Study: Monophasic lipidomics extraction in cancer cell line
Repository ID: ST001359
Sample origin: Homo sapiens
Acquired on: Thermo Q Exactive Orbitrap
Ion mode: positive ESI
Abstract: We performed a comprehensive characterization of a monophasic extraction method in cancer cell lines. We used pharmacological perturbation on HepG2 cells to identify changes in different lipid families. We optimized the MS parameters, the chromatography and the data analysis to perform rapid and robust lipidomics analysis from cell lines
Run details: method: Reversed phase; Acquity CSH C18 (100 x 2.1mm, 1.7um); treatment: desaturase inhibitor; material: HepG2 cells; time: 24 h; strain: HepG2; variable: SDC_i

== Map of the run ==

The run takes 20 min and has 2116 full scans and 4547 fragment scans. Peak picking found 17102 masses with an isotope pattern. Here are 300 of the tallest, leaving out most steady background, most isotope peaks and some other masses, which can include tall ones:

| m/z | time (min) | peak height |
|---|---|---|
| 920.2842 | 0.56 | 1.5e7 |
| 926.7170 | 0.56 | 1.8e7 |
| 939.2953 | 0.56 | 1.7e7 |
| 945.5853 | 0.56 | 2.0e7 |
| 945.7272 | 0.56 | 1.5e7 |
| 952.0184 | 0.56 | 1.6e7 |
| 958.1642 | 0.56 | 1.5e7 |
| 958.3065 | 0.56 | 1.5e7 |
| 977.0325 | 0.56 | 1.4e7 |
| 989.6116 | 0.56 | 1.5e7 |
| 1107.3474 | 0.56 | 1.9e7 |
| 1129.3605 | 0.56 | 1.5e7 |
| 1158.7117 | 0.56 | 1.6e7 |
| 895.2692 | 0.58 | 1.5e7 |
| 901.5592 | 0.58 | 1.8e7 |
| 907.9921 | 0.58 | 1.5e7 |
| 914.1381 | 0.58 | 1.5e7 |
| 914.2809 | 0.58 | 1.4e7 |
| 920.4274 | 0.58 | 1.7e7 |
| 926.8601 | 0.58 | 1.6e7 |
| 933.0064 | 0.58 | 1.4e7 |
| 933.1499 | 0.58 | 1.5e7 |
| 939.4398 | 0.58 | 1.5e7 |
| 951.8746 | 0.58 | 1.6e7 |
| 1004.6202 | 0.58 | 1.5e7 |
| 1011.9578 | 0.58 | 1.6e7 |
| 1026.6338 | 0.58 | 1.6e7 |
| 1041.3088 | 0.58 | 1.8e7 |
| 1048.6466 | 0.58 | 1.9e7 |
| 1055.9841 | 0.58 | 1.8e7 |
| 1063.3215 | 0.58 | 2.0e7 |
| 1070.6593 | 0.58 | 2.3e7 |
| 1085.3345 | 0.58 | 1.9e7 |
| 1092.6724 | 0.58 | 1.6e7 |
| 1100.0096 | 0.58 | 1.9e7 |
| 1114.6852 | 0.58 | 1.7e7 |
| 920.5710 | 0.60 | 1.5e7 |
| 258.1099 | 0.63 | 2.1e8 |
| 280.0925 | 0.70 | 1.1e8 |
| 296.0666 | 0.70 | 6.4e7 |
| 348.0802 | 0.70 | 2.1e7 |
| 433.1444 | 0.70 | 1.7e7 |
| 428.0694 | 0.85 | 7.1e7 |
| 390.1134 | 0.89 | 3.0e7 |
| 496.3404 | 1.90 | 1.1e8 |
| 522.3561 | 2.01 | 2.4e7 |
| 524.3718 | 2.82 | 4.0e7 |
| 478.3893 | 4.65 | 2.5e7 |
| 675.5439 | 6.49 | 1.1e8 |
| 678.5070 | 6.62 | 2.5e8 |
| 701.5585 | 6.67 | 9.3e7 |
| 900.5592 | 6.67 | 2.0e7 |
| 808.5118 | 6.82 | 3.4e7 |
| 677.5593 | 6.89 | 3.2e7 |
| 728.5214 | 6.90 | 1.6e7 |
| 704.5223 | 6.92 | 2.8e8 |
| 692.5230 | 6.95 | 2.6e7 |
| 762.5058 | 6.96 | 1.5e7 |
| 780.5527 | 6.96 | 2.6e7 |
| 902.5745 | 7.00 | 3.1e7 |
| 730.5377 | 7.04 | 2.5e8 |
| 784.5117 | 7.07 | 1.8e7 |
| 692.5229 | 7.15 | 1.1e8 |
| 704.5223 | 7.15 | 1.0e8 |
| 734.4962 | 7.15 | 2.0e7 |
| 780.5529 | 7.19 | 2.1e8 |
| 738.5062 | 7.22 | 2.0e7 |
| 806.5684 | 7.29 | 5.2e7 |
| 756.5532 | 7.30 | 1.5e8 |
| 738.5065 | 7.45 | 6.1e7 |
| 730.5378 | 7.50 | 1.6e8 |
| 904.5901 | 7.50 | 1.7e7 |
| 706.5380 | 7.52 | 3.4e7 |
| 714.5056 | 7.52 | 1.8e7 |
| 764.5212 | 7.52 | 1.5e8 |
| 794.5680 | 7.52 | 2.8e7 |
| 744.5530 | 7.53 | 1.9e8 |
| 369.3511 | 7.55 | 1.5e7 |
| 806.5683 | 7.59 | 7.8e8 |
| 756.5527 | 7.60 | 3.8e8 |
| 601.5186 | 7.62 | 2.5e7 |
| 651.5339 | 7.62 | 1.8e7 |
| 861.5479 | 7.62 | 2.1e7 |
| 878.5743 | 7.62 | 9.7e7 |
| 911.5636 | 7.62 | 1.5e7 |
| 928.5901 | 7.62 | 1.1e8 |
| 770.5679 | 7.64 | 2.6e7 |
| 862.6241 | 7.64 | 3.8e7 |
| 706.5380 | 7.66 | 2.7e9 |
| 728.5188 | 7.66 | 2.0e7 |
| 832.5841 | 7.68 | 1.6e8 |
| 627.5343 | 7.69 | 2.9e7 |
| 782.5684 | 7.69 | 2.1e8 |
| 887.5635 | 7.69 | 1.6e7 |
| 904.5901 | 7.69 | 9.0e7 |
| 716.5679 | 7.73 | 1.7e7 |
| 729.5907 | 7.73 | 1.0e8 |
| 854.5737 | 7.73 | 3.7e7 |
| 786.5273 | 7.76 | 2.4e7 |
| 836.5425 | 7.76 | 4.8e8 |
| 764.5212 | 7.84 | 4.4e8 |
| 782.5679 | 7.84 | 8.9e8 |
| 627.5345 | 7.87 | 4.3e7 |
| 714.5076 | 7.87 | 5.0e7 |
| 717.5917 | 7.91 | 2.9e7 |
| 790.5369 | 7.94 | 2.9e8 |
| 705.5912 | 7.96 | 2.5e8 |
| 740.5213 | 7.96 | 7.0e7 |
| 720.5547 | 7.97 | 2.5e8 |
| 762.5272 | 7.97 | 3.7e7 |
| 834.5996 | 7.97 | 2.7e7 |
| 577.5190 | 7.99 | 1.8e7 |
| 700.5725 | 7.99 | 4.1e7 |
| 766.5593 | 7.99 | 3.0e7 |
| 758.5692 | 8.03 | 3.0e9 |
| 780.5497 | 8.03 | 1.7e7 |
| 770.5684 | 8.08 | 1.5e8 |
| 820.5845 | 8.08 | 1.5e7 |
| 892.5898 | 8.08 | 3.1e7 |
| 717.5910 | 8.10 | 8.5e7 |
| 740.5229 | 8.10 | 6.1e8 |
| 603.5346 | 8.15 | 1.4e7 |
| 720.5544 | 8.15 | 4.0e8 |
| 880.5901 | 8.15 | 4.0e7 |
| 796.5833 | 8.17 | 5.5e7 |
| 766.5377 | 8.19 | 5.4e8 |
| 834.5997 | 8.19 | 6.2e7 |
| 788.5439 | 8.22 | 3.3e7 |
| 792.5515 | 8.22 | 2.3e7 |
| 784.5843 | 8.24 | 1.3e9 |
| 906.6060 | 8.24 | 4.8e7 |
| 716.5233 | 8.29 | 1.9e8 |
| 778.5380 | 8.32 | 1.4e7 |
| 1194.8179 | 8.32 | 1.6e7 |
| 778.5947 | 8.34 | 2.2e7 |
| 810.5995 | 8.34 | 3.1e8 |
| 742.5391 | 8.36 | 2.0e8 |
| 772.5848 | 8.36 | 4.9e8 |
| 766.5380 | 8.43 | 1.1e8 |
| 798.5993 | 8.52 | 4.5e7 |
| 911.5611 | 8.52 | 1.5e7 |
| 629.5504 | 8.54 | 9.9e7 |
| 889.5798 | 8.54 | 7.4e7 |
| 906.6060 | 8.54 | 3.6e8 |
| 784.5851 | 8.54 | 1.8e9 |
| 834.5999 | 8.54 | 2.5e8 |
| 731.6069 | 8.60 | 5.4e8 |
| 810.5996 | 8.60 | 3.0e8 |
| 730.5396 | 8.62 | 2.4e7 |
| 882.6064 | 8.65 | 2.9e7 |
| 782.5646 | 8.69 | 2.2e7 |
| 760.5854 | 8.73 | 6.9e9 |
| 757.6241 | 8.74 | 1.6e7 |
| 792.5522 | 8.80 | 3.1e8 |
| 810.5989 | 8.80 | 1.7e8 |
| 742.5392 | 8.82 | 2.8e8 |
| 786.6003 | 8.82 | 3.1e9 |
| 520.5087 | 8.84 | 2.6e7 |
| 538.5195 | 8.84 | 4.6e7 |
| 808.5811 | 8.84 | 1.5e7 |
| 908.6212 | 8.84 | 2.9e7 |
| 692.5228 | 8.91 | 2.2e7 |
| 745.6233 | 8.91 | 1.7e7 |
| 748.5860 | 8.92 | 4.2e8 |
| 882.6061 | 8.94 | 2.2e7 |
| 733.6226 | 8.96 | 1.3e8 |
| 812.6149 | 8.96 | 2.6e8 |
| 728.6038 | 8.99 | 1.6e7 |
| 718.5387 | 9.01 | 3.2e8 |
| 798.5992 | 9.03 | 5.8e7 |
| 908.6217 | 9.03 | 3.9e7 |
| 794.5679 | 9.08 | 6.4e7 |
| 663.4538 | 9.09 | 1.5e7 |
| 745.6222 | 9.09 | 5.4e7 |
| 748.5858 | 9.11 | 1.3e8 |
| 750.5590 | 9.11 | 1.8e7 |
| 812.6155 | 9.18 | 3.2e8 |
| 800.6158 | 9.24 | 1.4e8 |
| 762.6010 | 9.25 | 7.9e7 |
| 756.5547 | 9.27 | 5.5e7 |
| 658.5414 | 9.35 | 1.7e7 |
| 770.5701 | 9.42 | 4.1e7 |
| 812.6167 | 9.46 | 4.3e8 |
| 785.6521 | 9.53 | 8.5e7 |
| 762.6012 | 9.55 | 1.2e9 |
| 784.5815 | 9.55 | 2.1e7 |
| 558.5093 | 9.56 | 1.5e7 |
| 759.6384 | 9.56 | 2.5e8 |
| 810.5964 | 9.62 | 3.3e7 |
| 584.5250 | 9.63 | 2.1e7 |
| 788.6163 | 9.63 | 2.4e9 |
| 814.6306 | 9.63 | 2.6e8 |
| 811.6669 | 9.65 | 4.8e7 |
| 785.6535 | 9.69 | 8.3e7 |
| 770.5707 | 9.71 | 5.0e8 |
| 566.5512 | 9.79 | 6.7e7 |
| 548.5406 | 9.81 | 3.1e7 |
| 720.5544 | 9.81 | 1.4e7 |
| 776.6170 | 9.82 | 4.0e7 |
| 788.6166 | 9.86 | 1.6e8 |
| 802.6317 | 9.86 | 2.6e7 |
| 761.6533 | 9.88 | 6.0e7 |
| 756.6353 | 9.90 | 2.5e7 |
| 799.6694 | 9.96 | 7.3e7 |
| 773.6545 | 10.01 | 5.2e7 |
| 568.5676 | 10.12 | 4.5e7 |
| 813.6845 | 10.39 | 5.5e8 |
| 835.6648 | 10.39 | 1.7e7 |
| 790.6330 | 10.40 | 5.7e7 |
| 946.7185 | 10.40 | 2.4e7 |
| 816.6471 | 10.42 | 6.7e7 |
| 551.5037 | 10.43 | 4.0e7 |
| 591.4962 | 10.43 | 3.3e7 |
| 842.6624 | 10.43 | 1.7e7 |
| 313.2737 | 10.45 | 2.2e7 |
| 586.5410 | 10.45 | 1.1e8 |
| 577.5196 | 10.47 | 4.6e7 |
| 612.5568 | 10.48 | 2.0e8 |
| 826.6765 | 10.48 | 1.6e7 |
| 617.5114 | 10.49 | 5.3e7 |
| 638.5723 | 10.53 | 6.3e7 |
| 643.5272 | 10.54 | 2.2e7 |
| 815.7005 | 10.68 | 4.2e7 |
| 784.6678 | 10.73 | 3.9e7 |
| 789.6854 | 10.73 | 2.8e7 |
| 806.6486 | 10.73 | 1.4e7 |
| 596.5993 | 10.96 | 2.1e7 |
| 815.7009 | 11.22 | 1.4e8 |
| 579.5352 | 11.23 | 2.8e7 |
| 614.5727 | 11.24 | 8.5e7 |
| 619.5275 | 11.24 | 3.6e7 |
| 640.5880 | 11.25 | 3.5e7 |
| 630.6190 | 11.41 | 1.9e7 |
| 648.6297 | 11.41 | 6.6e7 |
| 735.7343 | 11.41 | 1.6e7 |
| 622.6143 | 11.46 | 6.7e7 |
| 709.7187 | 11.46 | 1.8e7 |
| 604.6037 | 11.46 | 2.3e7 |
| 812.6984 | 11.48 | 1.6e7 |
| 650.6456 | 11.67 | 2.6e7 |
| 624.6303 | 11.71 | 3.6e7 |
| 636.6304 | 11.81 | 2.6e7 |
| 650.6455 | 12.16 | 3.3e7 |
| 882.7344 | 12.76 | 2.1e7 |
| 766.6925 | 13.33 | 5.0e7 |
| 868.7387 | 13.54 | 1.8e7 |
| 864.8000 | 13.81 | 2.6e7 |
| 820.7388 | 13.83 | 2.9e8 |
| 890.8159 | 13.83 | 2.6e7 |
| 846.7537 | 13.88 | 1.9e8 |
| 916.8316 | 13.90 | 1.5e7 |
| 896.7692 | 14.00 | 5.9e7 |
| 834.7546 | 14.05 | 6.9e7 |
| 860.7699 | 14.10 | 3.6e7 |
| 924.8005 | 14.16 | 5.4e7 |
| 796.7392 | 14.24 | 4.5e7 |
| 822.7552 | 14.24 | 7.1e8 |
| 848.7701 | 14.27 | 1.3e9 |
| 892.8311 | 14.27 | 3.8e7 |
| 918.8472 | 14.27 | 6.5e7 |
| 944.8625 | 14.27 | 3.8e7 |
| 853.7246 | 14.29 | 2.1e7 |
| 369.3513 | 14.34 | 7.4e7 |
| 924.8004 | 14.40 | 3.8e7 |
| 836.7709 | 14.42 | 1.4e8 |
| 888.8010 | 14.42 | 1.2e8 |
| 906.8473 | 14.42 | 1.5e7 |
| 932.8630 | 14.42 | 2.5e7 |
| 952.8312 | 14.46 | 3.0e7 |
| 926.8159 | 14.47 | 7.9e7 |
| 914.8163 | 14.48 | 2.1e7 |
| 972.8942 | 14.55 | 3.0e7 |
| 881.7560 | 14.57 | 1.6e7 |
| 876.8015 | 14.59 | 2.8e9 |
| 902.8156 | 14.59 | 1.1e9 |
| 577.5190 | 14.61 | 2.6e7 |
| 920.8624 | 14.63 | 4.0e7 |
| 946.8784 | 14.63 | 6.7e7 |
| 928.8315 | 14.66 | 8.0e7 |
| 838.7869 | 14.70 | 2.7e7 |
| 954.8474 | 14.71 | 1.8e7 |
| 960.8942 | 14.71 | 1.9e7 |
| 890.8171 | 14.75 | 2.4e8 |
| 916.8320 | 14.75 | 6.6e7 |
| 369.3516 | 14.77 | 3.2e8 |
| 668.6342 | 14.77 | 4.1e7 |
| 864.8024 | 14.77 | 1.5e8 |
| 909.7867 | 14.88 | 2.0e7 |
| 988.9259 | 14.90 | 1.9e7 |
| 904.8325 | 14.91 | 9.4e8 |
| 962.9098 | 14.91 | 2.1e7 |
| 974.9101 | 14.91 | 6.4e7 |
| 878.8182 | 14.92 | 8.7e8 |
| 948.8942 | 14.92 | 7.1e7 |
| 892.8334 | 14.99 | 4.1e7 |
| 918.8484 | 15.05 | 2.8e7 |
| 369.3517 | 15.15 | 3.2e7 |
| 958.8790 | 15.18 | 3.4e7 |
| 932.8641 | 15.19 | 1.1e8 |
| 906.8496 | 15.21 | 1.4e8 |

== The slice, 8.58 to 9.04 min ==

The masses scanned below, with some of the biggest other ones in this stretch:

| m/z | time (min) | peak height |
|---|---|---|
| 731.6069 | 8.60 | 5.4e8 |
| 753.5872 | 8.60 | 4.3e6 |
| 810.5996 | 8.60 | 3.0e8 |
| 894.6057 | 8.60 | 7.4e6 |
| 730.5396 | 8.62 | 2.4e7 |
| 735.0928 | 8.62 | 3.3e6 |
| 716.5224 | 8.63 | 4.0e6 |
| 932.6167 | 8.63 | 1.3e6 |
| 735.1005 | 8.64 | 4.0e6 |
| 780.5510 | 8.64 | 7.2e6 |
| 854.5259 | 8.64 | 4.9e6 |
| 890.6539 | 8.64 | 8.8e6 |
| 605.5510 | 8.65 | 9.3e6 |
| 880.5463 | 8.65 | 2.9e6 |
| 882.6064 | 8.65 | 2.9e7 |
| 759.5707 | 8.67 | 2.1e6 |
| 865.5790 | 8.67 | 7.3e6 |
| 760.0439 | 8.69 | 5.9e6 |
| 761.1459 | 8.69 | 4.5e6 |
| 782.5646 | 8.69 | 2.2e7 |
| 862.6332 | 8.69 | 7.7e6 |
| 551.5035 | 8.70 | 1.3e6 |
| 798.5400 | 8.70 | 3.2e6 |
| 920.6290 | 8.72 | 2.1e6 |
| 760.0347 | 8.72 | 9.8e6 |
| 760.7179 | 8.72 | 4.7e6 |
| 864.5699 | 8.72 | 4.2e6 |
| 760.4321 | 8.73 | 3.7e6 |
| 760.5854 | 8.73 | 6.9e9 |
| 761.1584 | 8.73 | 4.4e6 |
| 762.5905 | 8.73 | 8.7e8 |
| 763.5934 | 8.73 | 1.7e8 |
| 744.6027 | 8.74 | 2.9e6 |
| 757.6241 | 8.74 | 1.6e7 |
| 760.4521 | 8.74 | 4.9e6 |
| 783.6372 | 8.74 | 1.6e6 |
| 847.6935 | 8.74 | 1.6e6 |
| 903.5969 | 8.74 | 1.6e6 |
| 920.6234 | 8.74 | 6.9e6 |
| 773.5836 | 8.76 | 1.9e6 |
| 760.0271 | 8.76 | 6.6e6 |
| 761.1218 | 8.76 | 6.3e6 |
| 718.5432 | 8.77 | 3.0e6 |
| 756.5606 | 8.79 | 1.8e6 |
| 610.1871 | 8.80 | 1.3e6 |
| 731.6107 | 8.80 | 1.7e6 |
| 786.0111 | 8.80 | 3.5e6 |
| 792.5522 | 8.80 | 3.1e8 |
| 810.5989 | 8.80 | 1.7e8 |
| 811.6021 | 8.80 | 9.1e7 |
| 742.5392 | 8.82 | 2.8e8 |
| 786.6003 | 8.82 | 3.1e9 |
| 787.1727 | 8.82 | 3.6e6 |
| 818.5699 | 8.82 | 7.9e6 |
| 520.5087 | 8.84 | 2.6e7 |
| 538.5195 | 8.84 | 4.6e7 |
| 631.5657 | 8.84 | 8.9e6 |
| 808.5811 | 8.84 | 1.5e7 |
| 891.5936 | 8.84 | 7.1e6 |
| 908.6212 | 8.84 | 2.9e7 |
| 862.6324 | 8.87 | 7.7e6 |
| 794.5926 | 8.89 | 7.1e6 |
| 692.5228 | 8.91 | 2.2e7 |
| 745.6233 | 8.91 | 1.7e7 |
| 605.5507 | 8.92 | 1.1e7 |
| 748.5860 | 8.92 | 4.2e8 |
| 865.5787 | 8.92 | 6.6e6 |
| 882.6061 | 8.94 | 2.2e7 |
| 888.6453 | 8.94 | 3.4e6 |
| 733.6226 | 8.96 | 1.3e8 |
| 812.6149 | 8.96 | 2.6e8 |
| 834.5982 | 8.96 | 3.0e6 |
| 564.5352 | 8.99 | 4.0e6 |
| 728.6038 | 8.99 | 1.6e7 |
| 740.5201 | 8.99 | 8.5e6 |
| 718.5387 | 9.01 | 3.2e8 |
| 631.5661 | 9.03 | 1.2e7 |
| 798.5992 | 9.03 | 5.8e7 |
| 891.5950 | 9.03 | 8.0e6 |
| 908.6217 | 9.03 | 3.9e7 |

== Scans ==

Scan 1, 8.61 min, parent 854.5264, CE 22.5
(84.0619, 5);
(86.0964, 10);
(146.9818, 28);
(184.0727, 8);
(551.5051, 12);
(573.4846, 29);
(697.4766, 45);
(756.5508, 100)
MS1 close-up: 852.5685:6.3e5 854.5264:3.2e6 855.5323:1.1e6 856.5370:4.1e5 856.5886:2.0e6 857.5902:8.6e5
Losses from the precursor: H3PO4 to 756.5508. By mass alone: 86.0964 C5H12N+.

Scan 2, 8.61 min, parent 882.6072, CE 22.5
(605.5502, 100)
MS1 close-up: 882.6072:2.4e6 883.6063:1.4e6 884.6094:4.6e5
C45H89NO13P+; most likely C45H85O13P as [M+NH4]+. No structure assigned. Likely class: Glycerophospholipids.

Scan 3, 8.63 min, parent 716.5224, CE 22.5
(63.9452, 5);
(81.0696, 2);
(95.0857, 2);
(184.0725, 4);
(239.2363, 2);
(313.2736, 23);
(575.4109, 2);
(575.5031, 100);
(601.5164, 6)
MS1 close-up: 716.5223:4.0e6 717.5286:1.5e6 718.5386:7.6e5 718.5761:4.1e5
[M+H]+ of PE 34:2, C39H74NO8P (rule-based lipid annotation). Only the total of carbons and double bonds is known.

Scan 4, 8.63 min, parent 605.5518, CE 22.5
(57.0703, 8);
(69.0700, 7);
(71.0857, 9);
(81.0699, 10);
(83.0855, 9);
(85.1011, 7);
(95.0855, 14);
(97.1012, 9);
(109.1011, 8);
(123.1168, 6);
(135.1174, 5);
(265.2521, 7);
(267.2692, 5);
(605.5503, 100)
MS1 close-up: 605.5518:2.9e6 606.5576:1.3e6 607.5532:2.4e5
Elutes with scan 2, which has this ion among its fragments, so it may be a piece formed before the scan. From this scan alone: C39H73O4+; most likely C39H74O5 as [M+H-H2O]+. No structure assigned. Likely class: Glycerolipids.

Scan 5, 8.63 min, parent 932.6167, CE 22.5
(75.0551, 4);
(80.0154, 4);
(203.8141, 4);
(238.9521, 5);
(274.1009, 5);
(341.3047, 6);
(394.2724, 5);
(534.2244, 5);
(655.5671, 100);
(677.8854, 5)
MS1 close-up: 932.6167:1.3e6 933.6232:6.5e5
C49H91NO13P+; most likely C49H87O13P as [M+NH4]+. No structure assigned. Likely class: Glycerophospholipids. This scan alone may not settle the call.

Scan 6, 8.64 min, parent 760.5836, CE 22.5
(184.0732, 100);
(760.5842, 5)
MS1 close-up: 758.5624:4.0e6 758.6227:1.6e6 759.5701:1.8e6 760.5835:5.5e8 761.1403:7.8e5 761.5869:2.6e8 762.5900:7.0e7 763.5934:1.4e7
C42H83NO8P+; most likely C42H82NO8P as [M+H]+. No structure assigned.

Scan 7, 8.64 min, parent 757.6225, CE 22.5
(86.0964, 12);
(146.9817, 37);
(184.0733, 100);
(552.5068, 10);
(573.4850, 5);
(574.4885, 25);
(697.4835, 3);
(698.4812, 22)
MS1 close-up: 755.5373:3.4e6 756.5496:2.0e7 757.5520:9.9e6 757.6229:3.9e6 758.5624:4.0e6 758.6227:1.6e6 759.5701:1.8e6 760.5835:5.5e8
[M+H]+ of SM 38:2;O2, C43H85N2O6P.

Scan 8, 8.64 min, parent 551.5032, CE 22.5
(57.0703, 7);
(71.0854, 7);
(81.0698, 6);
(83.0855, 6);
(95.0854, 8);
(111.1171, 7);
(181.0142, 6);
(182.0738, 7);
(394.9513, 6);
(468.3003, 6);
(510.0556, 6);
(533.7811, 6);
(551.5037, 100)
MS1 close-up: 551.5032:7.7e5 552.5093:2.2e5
Best ion formula, uncertain: C35H67O4+.

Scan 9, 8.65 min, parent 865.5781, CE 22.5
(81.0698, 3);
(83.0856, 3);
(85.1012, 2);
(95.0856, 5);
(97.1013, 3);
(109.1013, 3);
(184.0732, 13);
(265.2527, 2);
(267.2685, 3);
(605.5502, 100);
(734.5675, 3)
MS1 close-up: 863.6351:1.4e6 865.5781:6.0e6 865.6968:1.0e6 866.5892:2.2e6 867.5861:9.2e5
Comes out with scan 2, and together they fit one molecule, C45H85O13P, as [M+NH4]+ there and [M+H]+ here. [M+H]+ of PI 36:1, C45H85O13P.

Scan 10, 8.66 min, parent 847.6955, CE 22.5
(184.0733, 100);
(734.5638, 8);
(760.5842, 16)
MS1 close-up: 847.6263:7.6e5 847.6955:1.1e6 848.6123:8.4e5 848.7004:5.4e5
Probably PC 39:1, C47H92NO8P, as [M+NH4]+. This scan alone may not settle the call.

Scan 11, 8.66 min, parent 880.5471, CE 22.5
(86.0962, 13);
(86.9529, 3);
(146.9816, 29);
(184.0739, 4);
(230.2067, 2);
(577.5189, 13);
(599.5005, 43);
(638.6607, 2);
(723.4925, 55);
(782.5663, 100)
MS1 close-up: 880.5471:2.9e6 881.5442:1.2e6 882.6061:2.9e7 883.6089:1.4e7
Losses from the precursor: H3PO4 to 782.5663. By mass alone: 86.0962 C5H12N+.

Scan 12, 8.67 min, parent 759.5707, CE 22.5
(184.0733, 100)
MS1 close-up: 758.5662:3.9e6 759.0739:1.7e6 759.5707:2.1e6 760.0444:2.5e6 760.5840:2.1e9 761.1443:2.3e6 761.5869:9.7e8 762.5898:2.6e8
Probably PC 34:2, C42H80NO8P, as [M+H]+. The selected precursor is its M+1 isotope peak. The spectrum may be mixed.

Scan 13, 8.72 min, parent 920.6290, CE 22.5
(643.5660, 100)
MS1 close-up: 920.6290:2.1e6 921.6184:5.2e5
Tentatively the lipid PI 39:3 (C48H87O13P, [M+NH4]+).

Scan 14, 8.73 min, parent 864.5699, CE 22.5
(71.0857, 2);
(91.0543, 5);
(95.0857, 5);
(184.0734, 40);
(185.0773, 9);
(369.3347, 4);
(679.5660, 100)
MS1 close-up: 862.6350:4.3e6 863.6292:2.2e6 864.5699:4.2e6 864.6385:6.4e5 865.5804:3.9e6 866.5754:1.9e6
C48H83NO10P+; most likely C48H82NO10P as [M+H]+. No structure assigned. Likely class: Glycerophospholipids.

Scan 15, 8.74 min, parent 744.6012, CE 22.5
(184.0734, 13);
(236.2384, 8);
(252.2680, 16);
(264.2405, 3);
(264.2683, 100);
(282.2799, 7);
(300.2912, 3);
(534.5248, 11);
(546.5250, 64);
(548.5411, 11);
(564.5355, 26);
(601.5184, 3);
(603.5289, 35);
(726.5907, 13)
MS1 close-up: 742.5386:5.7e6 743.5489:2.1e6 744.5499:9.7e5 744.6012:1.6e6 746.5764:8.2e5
Losses from the precursor: H2O to 726.5907, C6H12O6 to 564.5355. Tentatively the lipid HexCer 36:1;O3 (C42H81NO9, [M+H]+).

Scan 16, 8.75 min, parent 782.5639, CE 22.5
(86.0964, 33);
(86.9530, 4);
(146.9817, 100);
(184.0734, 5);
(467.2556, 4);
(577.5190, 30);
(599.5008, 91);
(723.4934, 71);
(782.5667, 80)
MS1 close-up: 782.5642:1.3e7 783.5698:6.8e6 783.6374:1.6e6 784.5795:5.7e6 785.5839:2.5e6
Appears at about the same time as scan 6, and together they fit one molecule, C42H82NO8P, as [M+H]+ there and [M+Na]+ here. Assigned ions: 723.4934 C39H73NaO8P+, 146.9817 C2H5NaO4P+. Probably PC 34:1, C42H82NO8P, as [M+Na]+.

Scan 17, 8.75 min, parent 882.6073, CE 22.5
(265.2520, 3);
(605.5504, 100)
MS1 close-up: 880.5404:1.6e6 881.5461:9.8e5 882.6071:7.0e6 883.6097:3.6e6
Elutes with scan 9, and together they fit one molecule, C45H85O13P, as [M+H]+ there and [M+NH4]+ here. Fragments are those of a phosphatidylinositol. Mass fits PI 36:1, C45H85O13P, as [M+NH4]+.

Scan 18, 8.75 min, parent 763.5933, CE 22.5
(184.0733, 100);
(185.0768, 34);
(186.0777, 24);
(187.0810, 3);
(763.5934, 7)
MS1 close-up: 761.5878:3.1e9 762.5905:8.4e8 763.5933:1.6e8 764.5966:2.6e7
Best ion formula, uncertain: C41H84N2O8P+.

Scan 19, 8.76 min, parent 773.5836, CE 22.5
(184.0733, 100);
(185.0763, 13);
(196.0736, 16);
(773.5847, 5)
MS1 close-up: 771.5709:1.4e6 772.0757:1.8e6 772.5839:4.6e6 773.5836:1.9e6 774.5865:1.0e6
[M+H]+ of C43H82NO8P; a weak lead is PE-NMe2(18:1(11Z)/18:1(11Z)), CCCCCCC=CCCCCCCCCCC(=O)OCC(COP(=O)(O)OCCN(C)C)OC(=O)CCCCCCCCCC=CCCCCCC or something close to it. Likely class: Glycerophospholipids. The selected precursor is its M+1 isotope peak.

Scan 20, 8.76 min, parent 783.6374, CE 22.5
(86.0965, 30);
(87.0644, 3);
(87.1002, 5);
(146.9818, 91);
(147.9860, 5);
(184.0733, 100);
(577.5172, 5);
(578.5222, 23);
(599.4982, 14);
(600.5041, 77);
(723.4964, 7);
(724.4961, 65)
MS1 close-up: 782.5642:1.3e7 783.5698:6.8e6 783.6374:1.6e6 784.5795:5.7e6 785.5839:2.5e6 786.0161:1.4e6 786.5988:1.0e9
Best ion formula, uncertain: C45H88N2O6P+. This spectrum alone may not be enough to confirm it. The spectrum may be mixed.

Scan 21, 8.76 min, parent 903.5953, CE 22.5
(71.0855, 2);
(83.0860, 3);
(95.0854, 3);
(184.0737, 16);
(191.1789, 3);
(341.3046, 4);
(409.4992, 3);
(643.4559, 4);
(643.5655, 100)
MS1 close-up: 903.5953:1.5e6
Probably PI 39:3, C48H87O13P, as [M+H]+. This scan alone may not settle the call.

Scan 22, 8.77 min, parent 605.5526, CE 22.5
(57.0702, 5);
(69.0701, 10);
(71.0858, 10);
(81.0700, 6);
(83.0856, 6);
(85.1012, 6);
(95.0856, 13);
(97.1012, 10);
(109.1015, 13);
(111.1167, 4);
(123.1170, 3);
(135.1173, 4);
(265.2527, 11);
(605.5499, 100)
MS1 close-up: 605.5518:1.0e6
Comes out with scan 9, whose fragments include this mass, so it may be a piece broken off in the ion source. Without that clue: C39H73O4+; most likely C39H74O5 as [M+H-H2O]+. No structure assigned. Likely class: Glycerolipids.

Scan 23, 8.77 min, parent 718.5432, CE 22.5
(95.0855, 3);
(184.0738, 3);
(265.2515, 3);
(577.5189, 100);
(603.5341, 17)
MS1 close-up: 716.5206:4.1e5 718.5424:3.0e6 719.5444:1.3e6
C39H77NO8P+; most likely C39H76NO8P as [M+H]+. No structure assigned. Likely class: Glycerophospholipids.

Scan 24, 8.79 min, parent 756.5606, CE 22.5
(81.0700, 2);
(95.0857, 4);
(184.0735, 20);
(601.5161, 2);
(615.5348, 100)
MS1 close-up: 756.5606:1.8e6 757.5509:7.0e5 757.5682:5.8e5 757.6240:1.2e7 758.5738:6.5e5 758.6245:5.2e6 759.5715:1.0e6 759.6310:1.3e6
Formula candidates: C42H78NO10+ 0.67. The first would be C42H77NO10 as [M+H]+.

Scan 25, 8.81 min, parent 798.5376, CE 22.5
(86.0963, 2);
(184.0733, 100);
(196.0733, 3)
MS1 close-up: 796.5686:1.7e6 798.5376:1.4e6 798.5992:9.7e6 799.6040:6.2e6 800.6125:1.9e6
Elutes with scan 16, and the two masses fit one molecule, C42H82NO8P, as [M+Na]+ there and [M+K]+ here. So this ion is probably C42H82KNO8P+.

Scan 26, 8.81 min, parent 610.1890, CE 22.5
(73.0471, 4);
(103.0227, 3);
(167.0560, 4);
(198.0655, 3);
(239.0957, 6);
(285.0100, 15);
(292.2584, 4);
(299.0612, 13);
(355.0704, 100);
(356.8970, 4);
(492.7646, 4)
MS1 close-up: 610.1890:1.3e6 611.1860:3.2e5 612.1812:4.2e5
Likely siloxane background ion.

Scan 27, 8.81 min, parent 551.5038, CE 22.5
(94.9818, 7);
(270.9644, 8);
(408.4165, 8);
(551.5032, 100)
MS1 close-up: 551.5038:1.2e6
Best ion formula, uncertain: C35H67O4+. This scan alone may not settle the call.

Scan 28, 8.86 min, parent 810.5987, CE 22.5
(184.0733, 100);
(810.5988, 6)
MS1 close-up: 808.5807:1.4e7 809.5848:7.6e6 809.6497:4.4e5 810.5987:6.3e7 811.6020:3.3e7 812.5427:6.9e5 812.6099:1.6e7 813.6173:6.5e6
C46H85NO8P+; most likely C46H84NO8P as [M+H]+. No structure assigned.

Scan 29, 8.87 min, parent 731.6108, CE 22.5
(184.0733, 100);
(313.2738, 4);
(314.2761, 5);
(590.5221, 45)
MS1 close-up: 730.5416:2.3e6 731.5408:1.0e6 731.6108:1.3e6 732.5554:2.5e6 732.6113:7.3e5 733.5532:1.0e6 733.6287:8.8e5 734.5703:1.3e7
Composition C41H84N2O6P+; not identified further. Likely class: Sphingolipids.

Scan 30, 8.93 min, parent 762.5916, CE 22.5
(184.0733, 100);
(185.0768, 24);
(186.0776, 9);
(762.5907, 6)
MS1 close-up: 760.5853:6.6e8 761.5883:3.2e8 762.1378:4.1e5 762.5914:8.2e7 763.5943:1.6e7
Probably PC 34:1, C42H82NO8P, as [M+H]+. The selected precursor is its M+2 isotope peak.

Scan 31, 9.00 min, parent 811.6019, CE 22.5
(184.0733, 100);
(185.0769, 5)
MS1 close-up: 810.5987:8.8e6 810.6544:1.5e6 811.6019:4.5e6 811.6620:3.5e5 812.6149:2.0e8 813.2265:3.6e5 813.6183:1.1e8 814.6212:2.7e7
[M+H]+ of PC 38:4, C46H84NO8P. The selected precursor is its M+1 isotope peak.

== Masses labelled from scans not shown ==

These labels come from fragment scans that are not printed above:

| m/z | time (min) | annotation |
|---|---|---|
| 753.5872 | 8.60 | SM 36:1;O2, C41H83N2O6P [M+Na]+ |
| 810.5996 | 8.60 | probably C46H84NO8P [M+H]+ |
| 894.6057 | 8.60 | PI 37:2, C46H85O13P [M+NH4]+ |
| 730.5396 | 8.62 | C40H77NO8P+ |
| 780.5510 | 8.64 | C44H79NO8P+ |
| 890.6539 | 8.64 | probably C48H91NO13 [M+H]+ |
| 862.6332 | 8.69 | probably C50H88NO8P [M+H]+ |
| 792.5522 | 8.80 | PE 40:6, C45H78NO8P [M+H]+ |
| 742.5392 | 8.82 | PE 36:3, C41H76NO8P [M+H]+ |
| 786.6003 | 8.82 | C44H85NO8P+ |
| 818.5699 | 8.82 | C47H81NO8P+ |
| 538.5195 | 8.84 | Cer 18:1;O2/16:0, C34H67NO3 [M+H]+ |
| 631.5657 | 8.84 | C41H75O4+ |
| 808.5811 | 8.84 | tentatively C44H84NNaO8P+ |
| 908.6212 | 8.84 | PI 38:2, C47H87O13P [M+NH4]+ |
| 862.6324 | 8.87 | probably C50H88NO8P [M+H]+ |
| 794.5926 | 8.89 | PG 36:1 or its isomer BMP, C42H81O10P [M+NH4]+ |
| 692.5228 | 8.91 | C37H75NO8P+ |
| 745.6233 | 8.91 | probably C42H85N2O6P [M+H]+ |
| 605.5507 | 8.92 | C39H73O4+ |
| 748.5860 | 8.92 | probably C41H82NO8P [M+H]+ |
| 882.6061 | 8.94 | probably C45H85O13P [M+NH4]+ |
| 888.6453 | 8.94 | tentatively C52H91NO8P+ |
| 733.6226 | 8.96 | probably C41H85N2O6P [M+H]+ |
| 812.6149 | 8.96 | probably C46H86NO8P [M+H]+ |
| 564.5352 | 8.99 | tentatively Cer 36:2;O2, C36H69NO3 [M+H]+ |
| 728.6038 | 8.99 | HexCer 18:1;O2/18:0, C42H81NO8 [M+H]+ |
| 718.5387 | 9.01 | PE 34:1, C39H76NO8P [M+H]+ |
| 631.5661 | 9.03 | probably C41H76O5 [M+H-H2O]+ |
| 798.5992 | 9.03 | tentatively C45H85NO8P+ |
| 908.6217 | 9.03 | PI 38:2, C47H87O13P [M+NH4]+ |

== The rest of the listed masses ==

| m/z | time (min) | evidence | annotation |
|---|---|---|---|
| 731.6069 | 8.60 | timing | probably [M+H]+ of the molecule that gives 753.5872 (SM 36:1;O2) |
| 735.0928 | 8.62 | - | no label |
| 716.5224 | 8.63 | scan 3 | PE 34:2, C39H74NO8P [M+H]+ |
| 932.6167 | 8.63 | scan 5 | probably C49H87O13P [M+NH4]+ |
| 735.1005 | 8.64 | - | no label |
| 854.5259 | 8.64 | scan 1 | no label |
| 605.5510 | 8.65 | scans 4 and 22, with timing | C39H73O4+, probably an in-source fragment of the molecule that gives 882.6064 (PI 36:1) |
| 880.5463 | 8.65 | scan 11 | no label |
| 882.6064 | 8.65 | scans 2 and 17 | PI 36:1, C45H85O13P [M+NH4]+ |
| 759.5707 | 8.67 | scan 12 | perhaps an isotope peak of C42H81NO8P+ |
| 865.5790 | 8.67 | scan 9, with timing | probably [M+H]+ of the molecule that gives 882.6064 (PI 36:1) |
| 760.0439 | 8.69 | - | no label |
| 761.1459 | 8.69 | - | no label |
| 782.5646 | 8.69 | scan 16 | likely PC 34:1, C42H82NO8P [M+Na]+ |
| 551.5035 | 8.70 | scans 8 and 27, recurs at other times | tentatively C35H67O4+ (perhaps background, or a peak's tail) |
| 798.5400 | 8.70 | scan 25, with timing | probably [M+K]+ of the molecule that gives 782.5646 (likely PC 34:1) |
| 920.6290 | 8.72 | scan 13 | tentatively PI 39:3, C48H87O13P [M+NH4]+ |
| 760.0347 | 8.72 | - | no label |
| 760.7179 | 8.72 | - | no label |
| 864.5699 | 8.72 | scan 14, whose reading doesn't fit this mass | no label |
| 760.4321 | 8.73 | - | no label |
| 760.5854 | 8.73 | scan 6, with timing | probably [M+H]+ of the molecule that gives 782.5646 (likely PC 34:1) |
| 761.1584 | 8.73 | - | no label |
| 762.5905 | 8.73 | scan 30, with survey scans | probably an isotope peak of 760.5854 |
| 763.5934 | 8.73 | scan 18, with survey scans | probably an isotope peak of 760.5854, and not the ion that its scan alone suggests |
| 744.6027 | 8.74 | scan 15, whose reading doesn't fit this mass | no label |
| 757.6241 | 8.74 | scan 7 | SM 38:2;O2, C43H85N2O6P [M+H]+ |
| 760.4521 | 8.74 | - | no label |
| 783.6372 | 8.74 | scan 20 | tentatively C45H88N2O6P+ (the spectrum may be mixed) |
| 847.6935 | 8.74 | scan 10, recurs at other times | likely PC 39:1, C47H92NO8P [M+NH4]+ (perhaps background, or a peak's tail) |
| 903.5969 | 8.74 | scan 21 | likely PI 39:3, C48H87O13P [M+H]+ |
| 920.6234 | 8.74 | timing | probably [M+NH4]+ of the molecule that gives 903.5969 (likely PI 39:3) |
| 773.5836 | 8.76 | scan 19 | perhaps an isotope peak of C43H83NO8P+ |
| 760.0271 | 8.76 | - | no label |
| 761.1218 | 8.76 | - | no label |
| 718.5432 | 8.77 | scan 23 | probably C39H76NO8P [M+H]+ |
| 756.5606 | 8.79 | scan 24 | no label |
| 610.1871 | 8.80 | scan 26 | probably a siloxane background ion |
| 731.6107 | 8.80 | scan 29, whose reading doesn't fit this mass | no label |
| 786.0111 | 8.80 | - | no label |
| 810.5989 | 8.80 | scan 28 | probably C46H84NO8P [M+H]+ |
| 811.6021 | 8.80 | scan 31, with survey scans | probably an isotope peak of 810.5989 |
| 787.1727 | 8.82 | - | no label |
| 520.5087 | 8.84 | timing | probably [M+H-H2O]+ of the molecule that gives 538.5195 (Cer 18:1;O2/16:0) |
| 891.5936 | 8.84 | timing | probably [M+H]+ of the molecule that gives 908.6212 (PI 38:2) |
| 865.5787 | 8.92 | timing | probably [M+H]+ of the molecule that gives 882.6061 (C45H85O13P) |
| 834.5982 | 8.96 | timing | probably [M+Na]+ of the molecule that gives 812.6149 (C46H86NO8P) |
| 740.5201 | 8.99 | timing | probably [M+Na]+ of the molecule that gives 718.5387 (PE 34:1) |
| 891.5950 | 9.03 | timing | probably [M+H]+ of the molecule that gives 908.6217 (PI 38:2) |

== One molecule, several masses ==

- At 8.60 min, 2 masses probably come from one molecule, SM 36:1;O2 (C41H83N2O6P): 753.5872 [M+Na]+ and 731.6069 [M+H]+.
- At 8.65 min, 3 masses probably come from one molecule, PI 36:1 (C45H85O13P): 882.6064 [M+NH4]+, 865.5790 [M+H]+ and 605.5510 fragment.
- At 8.69 min, 3 masses probably come from one molecule, likely PC 34:1 (C42H82NO8P): 782.5646 [M+Na]+, 760.5854 [M+H]+ and 798.5400 [M+K]+.
- At 8.74 min, 2 masses probably come from one molecule, likely PI 39:3 (C48H87O13P): 903.5969 [M+H]+ and 920.6234 [M+NH4]+.
- At 8.84 min, 2 masses probably come from one molecule, Cer 18:1;O2/16:0 (C34H67NO3): 538.5195 [M+H]+ and 520.5087 [M+H-H2O]+.
- At 8.84 min, 2 masses probably come from one molecule, PI 38:2 (C47H87O13P): 908.6212 [M+NH4]+ and 891.5936 [M+H]+.
- At 8.94 min, 2 masses probably come from one molecule, C45H85O13P: 882.6061 [M+NH4]+ and 865.5787 [M+H]+.
- At 8.96 min, 2 masses probably come from one molecule, C46H86NO8P: 812.6149 [M+H]+ and 834.5982 [M+Na]+.
- At 9.01 min, 2 masses probably come from one molecule, PE 34:1 (C39H76NO8P): 718.5387 [M+H]+ and 740.5201 [M+Na]+.
- At 9.03 min, 2 masses probably come from one molecule, PI 38:2 (C47H87O13P): 908.6217 [M+NH4]+ and 891.5950 [M+H]+.